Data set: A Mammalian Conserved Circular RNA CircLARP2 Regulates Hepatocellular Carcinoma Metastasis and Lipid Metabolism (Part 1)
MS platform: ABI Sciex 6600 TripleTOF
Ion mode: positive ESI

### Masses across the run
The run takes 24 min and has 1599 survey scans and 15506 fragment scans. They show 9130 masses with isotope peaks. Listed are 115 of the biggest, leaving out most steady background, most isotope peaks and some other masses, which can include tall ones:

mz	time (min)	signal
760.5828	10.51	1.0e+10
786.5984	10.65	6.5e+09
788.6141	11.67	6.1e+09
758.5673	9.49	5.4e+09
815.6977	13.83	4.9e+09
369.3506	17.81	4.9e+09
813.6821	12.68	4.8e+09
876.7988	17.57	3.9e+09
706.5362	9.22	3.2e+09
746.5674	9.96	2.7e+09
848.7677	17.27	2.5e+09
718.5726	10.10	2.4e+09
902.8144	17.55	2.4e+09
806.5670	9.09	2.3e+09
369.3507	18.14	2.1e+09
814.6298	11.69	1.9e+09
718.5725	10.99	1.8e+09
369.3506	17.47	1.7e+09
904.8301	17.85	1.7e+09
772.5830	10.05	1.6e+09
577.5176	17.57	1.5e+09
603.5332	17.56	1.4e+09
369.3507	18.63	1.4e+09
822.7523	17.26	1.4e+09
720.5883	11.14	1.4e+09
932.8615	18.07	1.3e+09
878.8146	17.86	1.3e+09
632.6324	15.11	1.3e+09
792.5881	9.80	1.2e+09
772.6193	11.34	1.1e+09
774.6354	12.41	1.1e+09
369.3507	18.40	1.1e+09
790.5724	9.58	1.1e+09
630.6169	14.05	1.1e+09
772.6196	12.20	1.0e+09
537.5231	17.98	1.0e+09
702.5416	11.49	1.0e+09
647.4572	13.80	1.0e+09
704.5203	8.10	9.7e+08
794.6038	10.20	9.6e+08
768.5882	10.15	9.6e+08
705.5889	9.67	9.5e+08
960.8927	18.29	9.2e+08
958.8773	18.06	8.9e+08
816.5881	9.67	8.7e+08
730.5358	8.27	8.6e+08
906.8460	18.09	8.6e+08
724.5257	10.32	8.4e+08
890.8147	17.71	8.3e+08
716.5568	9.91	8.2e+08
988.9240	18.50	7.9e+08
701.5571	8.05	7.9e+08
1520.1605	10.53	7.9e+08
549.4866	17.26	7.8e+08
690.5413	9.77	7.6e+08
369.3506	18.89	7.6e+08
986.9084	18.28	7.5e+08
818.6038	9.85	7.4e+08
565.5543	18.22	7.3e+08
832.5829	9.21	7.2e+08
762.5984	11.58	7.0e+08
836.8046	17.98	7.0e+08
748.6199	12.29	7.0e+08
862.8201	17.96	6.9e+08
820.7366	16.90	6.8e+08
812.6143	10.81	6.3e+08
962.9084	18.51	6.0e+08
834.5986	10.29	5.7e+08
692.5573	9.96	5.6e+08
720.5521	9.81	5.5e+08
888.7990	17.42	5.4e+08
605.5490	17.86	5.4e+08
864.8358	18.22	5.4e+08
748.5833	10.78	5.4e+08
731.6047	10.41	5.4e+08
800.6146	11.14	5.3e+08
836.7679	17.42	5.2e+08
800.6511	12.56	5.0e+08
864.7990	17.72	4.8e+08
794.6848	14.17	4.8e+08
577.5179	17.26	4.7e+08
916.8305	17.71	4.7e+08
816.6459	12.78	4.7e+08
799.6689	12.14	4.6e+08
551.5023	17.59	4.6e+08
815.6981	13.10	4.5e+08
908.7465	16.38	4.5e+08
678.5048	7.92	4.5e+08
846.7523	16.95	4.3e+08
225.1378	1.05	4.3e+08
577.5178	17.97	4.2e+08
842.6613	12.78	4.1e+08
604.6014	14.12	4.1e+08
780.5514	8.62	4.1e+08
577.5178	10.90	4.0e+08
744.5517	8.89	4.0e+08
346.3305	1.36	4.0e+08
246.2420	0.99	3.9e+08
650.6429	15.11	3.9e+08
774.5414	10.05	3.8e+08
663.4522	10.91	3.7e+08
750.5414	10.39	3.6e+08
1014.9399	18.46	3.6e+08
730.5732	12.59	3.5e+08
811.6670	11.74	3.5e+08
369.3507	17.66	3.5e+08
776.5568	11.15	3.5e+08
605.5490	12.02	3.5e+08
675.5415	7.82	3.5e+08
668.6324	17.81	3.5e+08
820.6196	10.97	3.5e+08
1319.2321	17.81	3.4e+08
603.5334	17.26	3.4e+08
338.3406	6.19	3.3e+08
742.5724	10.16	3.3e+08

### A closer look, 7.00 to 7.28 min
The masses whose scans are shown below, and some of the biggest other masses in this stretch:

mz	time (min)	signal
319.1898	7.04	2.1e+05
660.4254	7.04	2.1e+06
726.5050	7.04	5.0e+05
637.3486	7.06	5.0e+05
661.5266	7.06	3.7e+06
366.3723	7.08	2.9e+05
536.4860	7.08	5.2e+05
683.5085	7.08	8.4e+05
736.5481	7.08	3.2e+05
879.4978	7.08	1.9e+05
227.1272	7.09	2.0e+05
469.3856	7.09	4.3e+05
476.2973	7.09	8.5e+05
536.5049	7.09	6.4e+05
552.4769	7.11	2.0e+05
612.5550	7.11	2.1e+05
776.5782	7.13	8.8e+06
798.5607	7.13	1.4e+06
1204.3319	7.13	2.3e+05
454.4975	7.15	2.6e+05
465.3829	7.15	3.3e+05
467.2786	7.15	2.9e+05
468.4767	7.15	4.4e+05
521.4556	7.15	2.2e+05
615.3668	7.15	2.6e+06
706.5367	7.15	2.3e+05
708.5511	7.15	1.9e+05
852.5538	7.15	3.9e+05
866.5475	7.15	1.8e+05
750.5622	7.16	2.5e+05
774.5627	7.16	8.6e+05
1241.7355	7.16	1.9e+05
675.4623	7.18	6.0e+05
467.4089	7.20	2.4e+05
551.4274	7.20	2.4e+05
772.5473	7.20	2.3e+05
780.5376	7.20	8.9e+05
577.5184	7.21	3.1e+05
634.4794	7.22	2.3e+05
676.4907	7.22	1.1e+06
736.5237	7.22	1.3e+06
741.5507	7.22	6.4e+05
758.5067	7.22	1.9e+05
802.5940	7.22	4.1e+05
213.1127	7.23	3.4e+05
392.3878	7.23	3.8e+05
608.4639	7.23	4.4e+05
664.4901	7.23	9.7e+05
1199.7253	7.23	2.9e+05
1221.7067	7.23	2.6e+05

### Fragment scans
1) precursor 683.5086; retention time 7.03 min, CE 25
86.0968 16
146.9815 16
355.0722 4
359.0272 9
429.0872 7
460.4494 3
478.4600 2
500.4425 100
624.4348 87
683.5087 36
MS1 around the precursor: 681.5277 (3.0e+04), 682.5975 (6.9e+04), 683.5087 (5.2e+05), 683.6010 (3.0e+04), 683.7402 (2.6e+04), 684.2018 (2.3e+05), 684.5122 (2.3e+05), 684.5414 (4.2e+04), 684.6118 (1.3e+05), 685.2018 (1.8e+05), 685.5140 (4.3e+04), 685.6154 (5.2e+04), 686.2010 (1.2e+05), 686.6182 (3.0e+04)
C36H73N2NaO6P+; most likely C36H73N2O6P as [M+Na]+. No structure assigned. (p = 0.96). Class: Sphingolipids.
Peak formulas, by exact mass:
m/z 86.0968 C5H12N+
m/z 146.9815 C2H5NaO4P+
m/z 500.4425 C31H59NNaO2+
m/z 624.4348 C33H64NNaO6P+ (C3H9N lost)
m/z 683.5087 C36H73N2NaO6P+ precursor

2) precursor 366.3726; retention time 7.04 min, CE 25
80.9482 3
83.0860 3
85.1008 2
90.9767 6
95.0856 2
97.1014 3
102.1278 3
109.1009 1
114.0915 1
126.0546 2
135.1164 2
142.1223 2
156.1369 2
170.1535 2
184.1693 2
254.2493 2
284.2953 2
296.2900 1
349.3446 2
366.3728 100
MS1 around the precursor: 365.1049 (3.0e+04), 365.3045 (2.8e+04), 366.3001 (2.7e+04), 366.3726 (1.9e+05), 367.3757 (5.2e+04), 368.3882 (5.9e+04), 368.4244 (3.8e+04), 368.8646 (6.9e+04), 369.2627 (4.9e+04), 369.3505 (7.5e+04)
Ion formula probably C24H48NO+. (p = 0.56).
Peak formulas, by exact mass:
m/z 83.0860 C6H11+
m/z 85.1008 C6H13+
m/z 95.0856 C7H11+
m/z 97.1014 C7H13+
m/z 102.1278 C6H16N+
m/z 109.1009 C8H13+
m/z 114.0915 C6H12NO+
m/z 135.1164 C10H15+
m/z 142.1223 C8H16NO+
m/z 170.1535 C10H20NO+
m/z 184.1693 C11H22NO+
m/z 284.2953 C18H38NO+ (C6H10 lost)
m/z 366.3728 C24H48NO+ precursor

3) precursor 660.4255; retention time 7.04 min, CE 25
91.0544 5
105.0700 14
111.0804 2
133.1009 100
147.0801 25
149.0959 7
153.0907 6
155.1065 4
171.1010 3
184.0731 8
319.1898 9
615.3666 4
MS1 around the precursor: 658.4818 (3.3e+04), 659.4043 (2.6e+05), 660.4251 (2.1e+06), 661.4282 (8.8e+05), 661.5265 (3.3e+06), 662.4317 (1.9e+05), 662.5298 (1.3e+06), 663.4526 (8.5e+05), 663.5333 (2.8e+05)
Formula candidates: C41H58NO6+, score 0.36. By mass alone: 149.0959 C10H13O+, 147.0801 C10H11O+, 133.1009 C10H13+, 105.0700 C8H9+.

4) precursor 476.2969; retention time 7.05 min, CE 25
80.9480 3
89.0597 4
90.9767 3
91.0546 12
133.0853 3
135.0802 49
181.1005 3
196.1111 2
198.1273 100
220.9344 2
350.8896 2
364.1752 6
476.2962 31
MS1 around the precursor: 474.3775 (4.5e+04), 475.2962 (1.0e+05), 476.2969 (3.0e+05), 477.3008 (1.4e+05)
By mass alone: 135.0802 C9H11O+, 91.0546 C7H7+.

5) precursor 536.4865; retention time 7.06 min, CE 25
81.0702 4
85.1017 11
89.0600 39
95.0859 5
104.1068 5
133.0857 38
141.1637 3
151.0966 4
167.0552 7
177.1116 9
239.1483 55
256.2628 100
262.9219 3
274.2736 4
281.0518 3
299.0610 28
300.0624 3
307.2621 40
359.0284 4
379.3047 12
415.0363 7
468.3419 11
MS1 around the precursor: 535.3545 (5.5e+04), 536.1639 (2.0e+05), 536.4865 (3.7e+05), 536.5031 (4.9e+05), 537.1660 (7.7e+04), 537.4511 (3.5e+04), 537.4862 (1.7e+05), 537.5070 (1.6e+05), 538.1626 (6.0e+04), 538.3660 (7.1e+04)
By mass alone: 133.0857 C6H13O3+, 104.1068 C5H14NO+, 95.0859 C7H11+, 89.0600 C4H9O2+, 85.1017 C6H13+. Possible markers: 133.0857 (polyethylene glycol unit), 89.0600 (polyethylene glycol unit). The spectrum may be mixed.

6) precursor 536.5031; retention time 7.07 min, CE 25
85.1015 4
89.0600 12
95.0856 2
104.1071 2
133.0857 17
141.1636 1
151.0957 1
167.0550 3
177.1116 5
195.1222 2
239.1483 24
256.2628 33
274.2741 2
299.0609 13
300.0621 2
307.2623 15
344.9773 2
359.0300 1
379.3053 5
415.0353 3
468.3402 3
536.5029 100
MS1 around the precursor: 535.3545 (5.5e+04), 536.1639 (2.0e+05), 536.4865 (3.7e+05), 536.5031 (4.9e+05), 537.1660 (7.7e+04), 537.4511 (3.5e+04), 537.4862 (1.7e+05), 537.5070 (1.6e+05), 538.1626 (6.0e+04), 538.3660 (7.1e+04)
Ion formula probably C34H66NO3+. This spectrum alone may not be enough to confirm it. (p = 0.67) The spectrum may be mixed.
Peak formulas, by exact mass:
m/z 85.1015 C6H13+
m/z 95.0856 C7H11+
m/z 104.1071 C5H14NO+
m/z 141.1636 C10H21+
m/z 256.2628 C16H34NO+
m/z 274.2741 C16H36NO2+
m/z 536.5029 C34H66NO3+ precursor

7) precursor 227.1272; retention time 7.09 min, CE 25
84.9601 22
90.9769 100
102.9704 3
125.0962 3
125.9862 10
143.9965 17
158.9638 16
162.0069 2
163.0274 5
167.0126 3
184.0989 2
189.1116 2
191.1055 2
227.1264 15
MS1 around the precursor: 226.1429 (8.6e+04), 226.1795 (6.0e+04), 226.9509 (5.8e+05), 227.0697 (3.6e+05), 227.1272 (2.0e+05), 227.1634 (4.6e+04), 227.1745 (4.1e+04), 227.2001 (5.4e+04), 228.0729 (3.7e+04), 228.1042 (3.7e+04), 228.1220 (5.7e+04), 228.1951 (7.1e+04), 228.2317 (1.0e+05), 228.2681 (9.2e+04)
Ion formula probably C12H19O4+. Another ion of the same compound would help confirm this. Much of the strong signal is not assigned to this ion. The spectrum may be mixed.

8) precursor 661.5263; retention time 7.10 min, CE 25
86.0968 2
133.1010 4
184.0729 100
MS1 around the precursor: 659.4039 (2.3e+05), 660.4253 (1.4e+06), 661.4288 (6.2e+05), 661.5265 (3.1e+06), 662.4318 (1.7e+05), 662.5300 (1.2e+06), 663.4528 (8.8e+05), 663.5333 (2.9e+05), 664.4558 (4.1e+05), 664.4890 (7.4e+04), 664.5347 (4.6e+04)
Elutes with scan 1, and together they fit one molecule, C36H73N2O6P, as [M+Na]+ there and [M+H]+ here. SM 31:1;O2, C36H73N2O6P, [M+H]+; sphingomyelin by its class-specific fragments. Sum composition; the individual chains are not resolved.
Peak formulas, by exact mass:
m/z 133.1010 C10H13+
m/z 184.0729 C5H15NO4P+

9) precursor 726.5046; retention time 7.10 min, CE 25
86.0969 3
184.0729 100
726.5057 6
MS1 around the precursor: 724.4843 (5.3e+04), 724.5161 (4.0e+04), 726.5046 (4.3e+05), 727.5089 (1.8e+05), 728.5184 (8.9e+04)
C40H73NO8P+; most likely C40H72NO8P as [M+H]+. No structure assigned. (p = 1.00).
Peak formulas, by exact mass:
m/z 184.0729 C5H15NO4P+
m/z 726.5057 C40H73NO8P+ precursor

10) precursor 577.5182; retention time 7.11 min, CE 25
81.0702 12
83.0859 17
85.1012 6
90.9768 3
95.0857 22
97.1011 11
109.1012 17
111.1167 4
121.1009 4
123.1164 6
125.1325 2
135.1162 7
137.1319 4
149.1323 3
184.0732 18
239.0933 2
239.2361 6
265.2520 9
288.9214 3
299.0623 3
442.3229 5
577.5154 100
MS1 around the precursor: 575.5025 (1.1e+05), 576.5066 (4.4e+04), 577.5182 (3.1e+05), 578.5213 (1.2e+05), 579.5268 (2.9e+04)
By mass alone: 149.1323 C11H17+, 125.1325 C9H17+, 123.1164 C9H15+, 121.1009 C9H13+, 111.1167 C8H15+, 109.1012 C8H13+, 97.1011 C7H13+, 95.0857 C7H11+, 85.1012 C6H13+, 83.0859 C6H11+, 81.0702 C6H9+.

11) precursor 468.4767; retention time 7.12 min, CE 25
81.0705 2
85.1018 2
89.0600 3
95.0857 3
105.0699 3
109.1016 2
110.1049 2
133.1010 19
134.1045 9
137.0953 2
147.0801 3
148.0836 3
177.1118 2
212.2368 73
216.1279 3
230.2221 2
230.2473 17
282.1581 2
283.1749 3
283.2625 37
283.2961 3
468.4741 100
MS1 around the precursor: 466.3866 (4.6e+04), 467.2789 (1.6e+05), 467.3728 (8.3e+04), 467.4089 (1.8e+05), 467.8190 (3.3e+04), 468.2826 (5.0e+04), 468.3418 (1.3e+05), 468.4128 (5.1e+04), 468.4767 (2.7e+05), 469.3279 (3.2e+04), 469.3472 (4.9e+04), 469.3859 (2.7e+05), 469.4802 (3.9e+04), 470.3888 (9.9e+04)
Formula candidates: C30H62NO2+, score 0.88. Top candidate: [M+H]+ of C30H61NO2. If C30H62NO2+: fragments: 283.2625 C18H35O2+, 230.2473 C14H32NO+, 212.2368 C14H30N+, 133.1010 C10H13+, 105.0699 C8H9+, 95.0857 C7H11+.

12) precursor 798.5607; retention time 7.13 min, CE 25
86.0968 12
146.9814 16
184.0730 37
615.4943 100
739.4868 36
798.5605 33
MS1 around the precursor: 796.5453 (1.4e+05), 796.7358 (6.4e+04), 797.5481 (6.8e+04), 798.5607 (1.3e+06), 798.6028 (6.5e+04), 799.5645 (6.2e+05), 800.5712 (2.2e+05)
Ion formula probably C42H82NNaO9P+. (p = 0.76).
Peak formulas, by exact mass:
m/z 86.0968 C5H12N+
m/z 146.9814 C2H5NaO4P+
m/z 739.4868 C39H73NaO9P+ (C3H9N lost)
m/z 798.5605 C42H82NNaO9P+ precursor

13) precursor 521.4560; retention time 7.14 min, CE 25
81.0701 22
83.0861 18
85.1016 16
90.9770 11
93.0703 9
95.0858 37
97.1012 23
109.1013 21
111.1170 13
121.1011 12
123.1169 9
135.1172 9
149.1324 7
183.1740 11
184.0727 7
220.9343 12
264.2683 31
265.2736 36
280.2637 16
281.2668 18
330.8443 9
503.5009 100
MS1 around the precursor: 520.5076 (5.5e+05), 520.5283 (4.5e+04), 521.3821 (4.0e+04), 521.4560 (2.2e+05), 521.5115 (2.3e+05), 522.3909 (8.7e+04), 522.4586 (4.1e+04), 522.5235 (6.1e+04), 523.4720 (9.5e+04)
By mass alone: 149.1324 C11H17+, 135.1172 C10H15+, 123.1169 C9H15+, 121.1011 C9H13+, 111.1170 C8H15+, 109.1013 C8H13+, 97.1012 C7H13+, 95.0858 C7H11+, 93.0703 C7H9+, 85.1016 C6H13+, 83.0861 C6H11+, 81.0701 C6H9+. The spectrum may be mixed.

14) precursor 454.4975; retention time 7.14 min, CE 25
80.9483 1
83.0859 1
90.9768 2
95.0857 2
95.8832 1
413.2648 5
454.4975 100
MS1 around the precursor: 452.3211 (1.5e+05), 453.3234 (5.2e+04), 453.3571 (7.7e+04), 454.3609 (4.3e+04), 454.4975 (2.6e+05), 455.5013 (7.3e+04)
By mass alone: 95.0857 C7H11+, 83.0859 C6H11+.

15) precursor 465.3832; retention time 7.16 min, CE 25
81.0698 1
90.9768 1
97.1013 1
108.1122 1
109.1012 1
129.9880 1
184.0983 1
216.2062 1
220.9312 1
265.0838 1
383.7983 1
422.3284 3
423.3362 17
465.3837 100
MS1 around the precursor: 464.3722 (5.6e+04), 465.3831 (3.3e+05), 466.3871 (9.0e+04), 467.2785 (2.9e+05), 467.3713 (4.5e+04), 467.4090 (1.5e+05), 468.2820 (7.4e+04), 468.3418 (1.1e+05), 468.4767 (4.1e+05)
Formula candidates: C31H49N2O+, score 0.87. Top candidate: [M+H]+ of C31H48N2O. If C31H49N2O+: fragment formulas: 423.3362 C28H43N2O+, 109.1012 C8H13+, 97.1013 C7H13+, 81.0698 C6H9+.

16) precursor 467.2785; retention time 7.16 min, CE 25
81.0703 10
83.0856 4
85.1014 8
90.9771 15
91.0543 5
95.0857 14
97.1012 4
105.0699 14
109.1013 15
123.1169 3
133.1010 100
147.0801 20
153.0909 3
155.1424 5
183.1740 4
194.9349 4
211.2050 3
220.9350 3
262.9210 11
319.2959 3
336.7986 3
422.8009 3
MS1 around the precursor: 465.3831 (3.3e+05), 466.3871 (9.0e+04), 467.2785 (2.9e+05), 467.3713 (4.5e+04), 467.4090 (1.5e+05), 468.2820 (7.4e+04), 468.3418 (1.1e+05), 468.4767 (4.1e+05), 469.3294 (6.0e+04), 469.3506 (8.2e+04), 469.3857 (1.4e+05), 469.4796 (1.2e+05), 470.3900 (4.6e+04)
Formula candidates: C29H39O5+, score 0.82. If C29H39O5+: fragments: 155.1424 C10H19O+, 147.0801 C10H11O+, 133.1010 C10H13+, 109.1013 C8H13+, 105.0699 C8H9+, 95.0857 C7H11+, 91.0543 C7H7+, 85.1014 C6H13+, 81.0703 C6H9+.

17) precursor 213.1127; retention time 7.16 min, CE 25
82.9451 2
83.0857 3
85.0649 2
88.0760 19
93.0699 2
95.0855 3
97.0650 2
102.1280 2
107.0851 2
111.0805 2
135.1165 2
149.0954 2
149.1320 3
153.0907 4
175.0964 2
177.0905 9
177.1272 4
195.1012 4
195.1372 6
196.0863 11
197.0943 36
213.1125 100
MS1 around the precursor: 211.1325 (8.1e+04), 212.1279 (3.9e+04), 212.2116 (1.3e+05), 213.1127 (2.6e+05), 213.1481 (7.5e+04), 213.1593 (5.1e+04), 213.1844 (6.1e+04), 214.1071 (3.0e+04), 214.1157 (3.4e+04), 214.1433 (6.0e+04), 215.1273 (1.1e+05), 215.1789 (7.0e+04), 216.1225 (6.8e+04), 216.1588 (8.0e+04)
C12H13N4+; most likely C12H12N4 as [M+H]+. No structure assigned.

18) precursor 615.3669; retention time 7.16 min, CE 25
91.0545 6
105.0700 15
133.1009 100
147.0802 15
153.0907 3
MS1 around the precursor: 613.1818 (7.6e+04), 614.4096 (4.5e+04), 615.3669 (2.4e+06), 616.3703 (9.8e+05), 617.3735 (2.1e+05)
Formula candidates: C39H51O6+, score 0.84. Top candidate: [M+H]+ of C39H50O6. If C39H51O6+: fragment formulas: 147.0802 C10H11O+, 133.1009 C10H13+, 105.0700 C8H9+, 91.0545 C7H7+.

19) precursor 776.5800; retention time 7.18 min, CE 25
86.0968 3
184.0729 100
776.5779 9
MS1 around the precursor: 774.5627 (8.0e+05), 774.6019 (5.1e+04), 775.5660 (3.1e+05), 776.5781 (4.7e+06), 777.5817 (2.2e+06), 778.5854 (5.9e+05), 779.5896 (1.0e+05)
C42H83NO9P+; most likely C42H82NO9P as [M+H]+. No structure assigned. (p = 0.85).
Peak formulas, by exact mass:
m/z 184.0729 C5H15NO4P+
m/z 776.5779 C42H83NO9P+ precursor

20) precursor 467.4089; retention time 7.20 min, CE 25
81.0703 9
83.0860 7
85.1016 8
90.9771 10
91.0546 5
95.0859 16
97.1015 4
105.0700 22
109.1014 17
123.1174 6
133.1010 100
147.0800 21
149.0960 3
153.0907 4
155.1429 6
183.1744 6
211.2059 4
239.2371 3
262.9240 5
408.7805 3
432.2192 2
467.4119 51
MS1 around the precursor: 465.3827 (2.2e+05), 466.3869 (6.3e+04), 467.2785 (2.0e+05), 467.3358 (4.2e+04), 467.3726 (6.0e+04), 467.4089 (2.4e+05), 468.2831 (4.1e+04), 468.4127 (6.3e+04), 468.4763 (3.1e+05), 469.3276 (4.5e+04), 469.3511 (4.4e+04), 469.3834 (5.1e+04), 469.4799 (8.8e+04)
Formula candidates: C29H55O4+, score 0.94. Top candidate: [M+H]+ of C29H54O4. If C29H55O4+: assigned product ions: 183.1744 C12H23O+, 155.1429 C10H19O+, 147.0800 C10H11O+, 133.1010 C10H13+, 123.1174 C9H15+, 109.1014 C8H13+, 105.0700 C8H9+, 97.1015 C7H13+, 95.0859 C7H11+, 91.0546 C7H7+, 85.1016 C6H13+, 83.0860 C6H11+, 81.0703 C6H9+. The spectrum may be mixed.

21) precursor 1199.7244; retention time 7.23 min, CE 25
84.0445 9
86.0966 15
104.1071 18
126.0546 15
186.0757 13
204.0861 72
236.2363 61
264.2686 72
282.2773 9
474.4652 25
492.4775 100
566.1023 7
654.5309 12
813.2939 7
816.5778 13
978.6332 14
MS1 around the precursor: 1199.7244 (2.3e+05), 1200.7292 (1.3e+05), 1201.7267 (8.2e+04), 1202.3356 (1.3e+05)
C58H107N2O23+; most likely C58H106N2O23 as [M+H]+. No structure assigned. (p = 0.92).
Peak formulas, by exact mass:
m/z 84.0445 C4H6NO+
m/z 86.0966 C5H12N+
m/z 104.1071 C5H14NO+
m/z 126.0546 C6H8NO2+
m/z 186.0757 C8H12NO4+
m/z 204.0861 C8H14NO5+
m/z 264.2686 C18H34N+
m/z 492.4775 C32H62NO2+
Possible structures for C58H106N2O23 [M+H]+ (probability):
Gb4Cer d18:1/14:0, CCCCCCCCCCCCCC=CC(O)C(COC1OC(CO)C(OC2OC(CO)C(OC3OC(CO)C(O)C(OC4OC(CO)C(O)C(O)C4NC(C)=O)C3O)C(O)C2O)C(O)C1O)NC(=O)CCCCCCCCCCCCC: 0.06
CCCCCCCCCCCC=CC(O)C(COC1OC(CO)C(OC2OC(CO)C(OC3OC(CO)C(O)C(OC4OC(CO)C(O)C(O)C4NC(C)=O)C3O)C(O)C2O)C(O)C1O)NC(=O)CCCCCCCCCCCCCCC (in silico): 0.04
other: 0.90

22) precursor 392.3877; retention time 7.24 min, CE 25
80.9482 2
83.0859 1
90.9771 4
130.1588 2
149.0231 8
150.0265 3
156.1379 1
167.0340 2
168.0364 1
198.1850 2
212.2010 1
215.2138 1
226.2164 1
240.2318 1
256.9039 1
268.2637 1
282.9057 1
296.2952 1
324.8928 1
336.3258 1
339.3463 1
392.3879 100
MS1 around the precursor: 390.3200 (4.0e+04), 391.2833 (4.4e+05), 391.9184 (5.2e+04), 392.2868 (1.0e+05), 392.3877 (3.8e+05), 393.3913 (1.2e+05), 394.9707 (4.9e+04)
Ion formula probably C26H50NO+.

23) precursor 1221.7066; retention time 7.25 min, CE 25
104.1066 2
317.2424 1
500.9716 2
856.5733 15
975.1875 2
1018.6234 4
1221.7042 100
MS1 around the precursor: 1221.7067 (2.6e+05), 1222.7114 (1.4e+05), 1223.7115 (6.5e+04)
Comes out with scan 21, and the two masses fit one molecule, C58H106N2O23, as [M+H]+ there and [M+Na]+ here. Tentatively iGb4Cer d18:1/14:0, CCCCCCCCCCCCCC=CC(O)C(COC1OC(CO)C(OC2OC(CO)C(O)C(OC3OC(CO)C(O)C(OC4OC(CO)C(O)C(O)C4NC(C)=O)C3O)C2O)C(O)C1O)NC(=O)CCCCCCCCCCCCC or a related isomer (C58H106N2O23, [M+Na]+). Another ion of the same compound would help confirm this. (p = 0.52).
Peak formulas, by exact mass:
m/z 104.1066 C5H14NO+
m/z 1221.7042 C58H106N2NaO23+ precursor

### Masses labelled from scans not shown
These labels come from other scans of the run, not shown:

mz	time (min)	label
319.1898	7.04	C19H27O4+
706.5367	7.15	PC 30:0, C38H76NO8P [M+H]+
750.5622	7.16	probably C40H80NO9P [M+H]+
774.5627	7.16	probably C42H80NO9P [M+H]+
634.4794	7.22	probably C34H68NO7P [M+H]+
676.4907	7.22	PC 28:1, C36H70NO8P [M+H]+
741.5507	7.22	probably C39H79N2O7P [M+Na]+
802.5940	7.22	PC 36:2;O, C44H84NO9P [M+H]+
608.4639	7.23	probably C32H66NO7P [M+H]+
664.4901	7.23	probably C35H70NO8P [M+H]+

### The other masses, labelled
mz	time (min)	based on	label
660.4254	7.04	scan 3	unknown
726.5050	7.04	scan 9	probably C40H72NO8P [M+H]+
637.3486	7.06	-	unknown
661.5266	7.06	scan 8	SM 31:1;O2, C36H73N2O6P [M+H]+
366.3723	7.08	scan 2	tentatively C24H48NO+
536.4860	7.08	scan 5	unknown
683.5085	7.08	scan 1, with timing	probably [M+Na]+ of the molecule that gives 661.5266 (SM 31:1;O2)
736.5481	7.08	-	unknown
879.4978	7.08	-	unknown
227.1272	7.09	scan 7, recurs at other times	tentatively C12H19O4+ (the spectrum may be mixed) (perhaps background, or a peak's tail)
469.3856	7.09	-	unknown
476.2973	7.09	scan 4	unknown
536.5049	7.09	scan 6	tentatively C34H66NO3+ (the spectrum may be mixed)
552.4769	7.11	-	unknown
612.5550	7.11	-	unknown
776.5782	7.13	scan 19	probably C42H82NO9P [M+H]+
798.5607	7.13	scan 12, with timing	probably [M+Na]+ of the molecule that gives 776.5782 (C42H82NO9P)
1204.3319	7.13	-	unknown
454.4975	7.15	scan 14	unknown
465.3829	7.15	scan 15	unknown
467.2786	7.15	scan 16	unknown
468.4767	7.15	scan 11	unknown
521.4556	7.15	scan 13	unknown
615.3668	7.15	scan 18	unknown
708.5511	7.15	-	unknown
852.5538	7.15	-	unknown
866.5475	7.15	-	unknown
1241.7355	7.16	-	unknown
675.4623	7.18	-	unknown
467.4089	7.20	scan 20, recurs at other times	unknown (perhaps background, or a peak's tail)
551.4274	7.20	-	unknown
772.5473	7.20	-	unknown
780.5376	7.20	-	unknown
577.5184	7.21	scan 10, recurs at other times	unknown (perhaps background, or a peak's tail)
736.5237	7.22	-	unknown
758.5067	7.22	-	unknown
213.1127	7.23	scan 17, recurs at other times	probably C12H12N4 [M+H]+ (perhaps background, or a peak's tail)
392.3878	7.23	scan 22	tentatively C26H50NO+
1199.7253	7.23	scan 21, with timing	probably [M+H]+ of the molecule that gives 1221.7067 (tentatively iGb4Cer d18:1/14:0 or an isomer)
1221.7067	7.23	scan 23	tentatively iGb4Cer d18:1/14:0 or an isomer, C58H106N2O23 [M+Na]+

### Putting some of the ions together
- At 7.06 min, 2 masses probably come from one molecule, SM 31:1;O2 (C36H73N2O6P): 661.5266 [M+H]+ and 683.5085 [M+Na]+.
- At 7.13 min, 2 masses probably come from one molecule, C42H82NO9P: 776.5782 [M+H]+ and 798.5607 [M+Na]+.
- At 7.23 min, 2 masses probably come from one molecule, tentatively iGb4Cer d18:1/14:0 or an isomer (C58H106N2O23): 1221.7067 [M+Na]+ and 1199.7253 [M+H]+.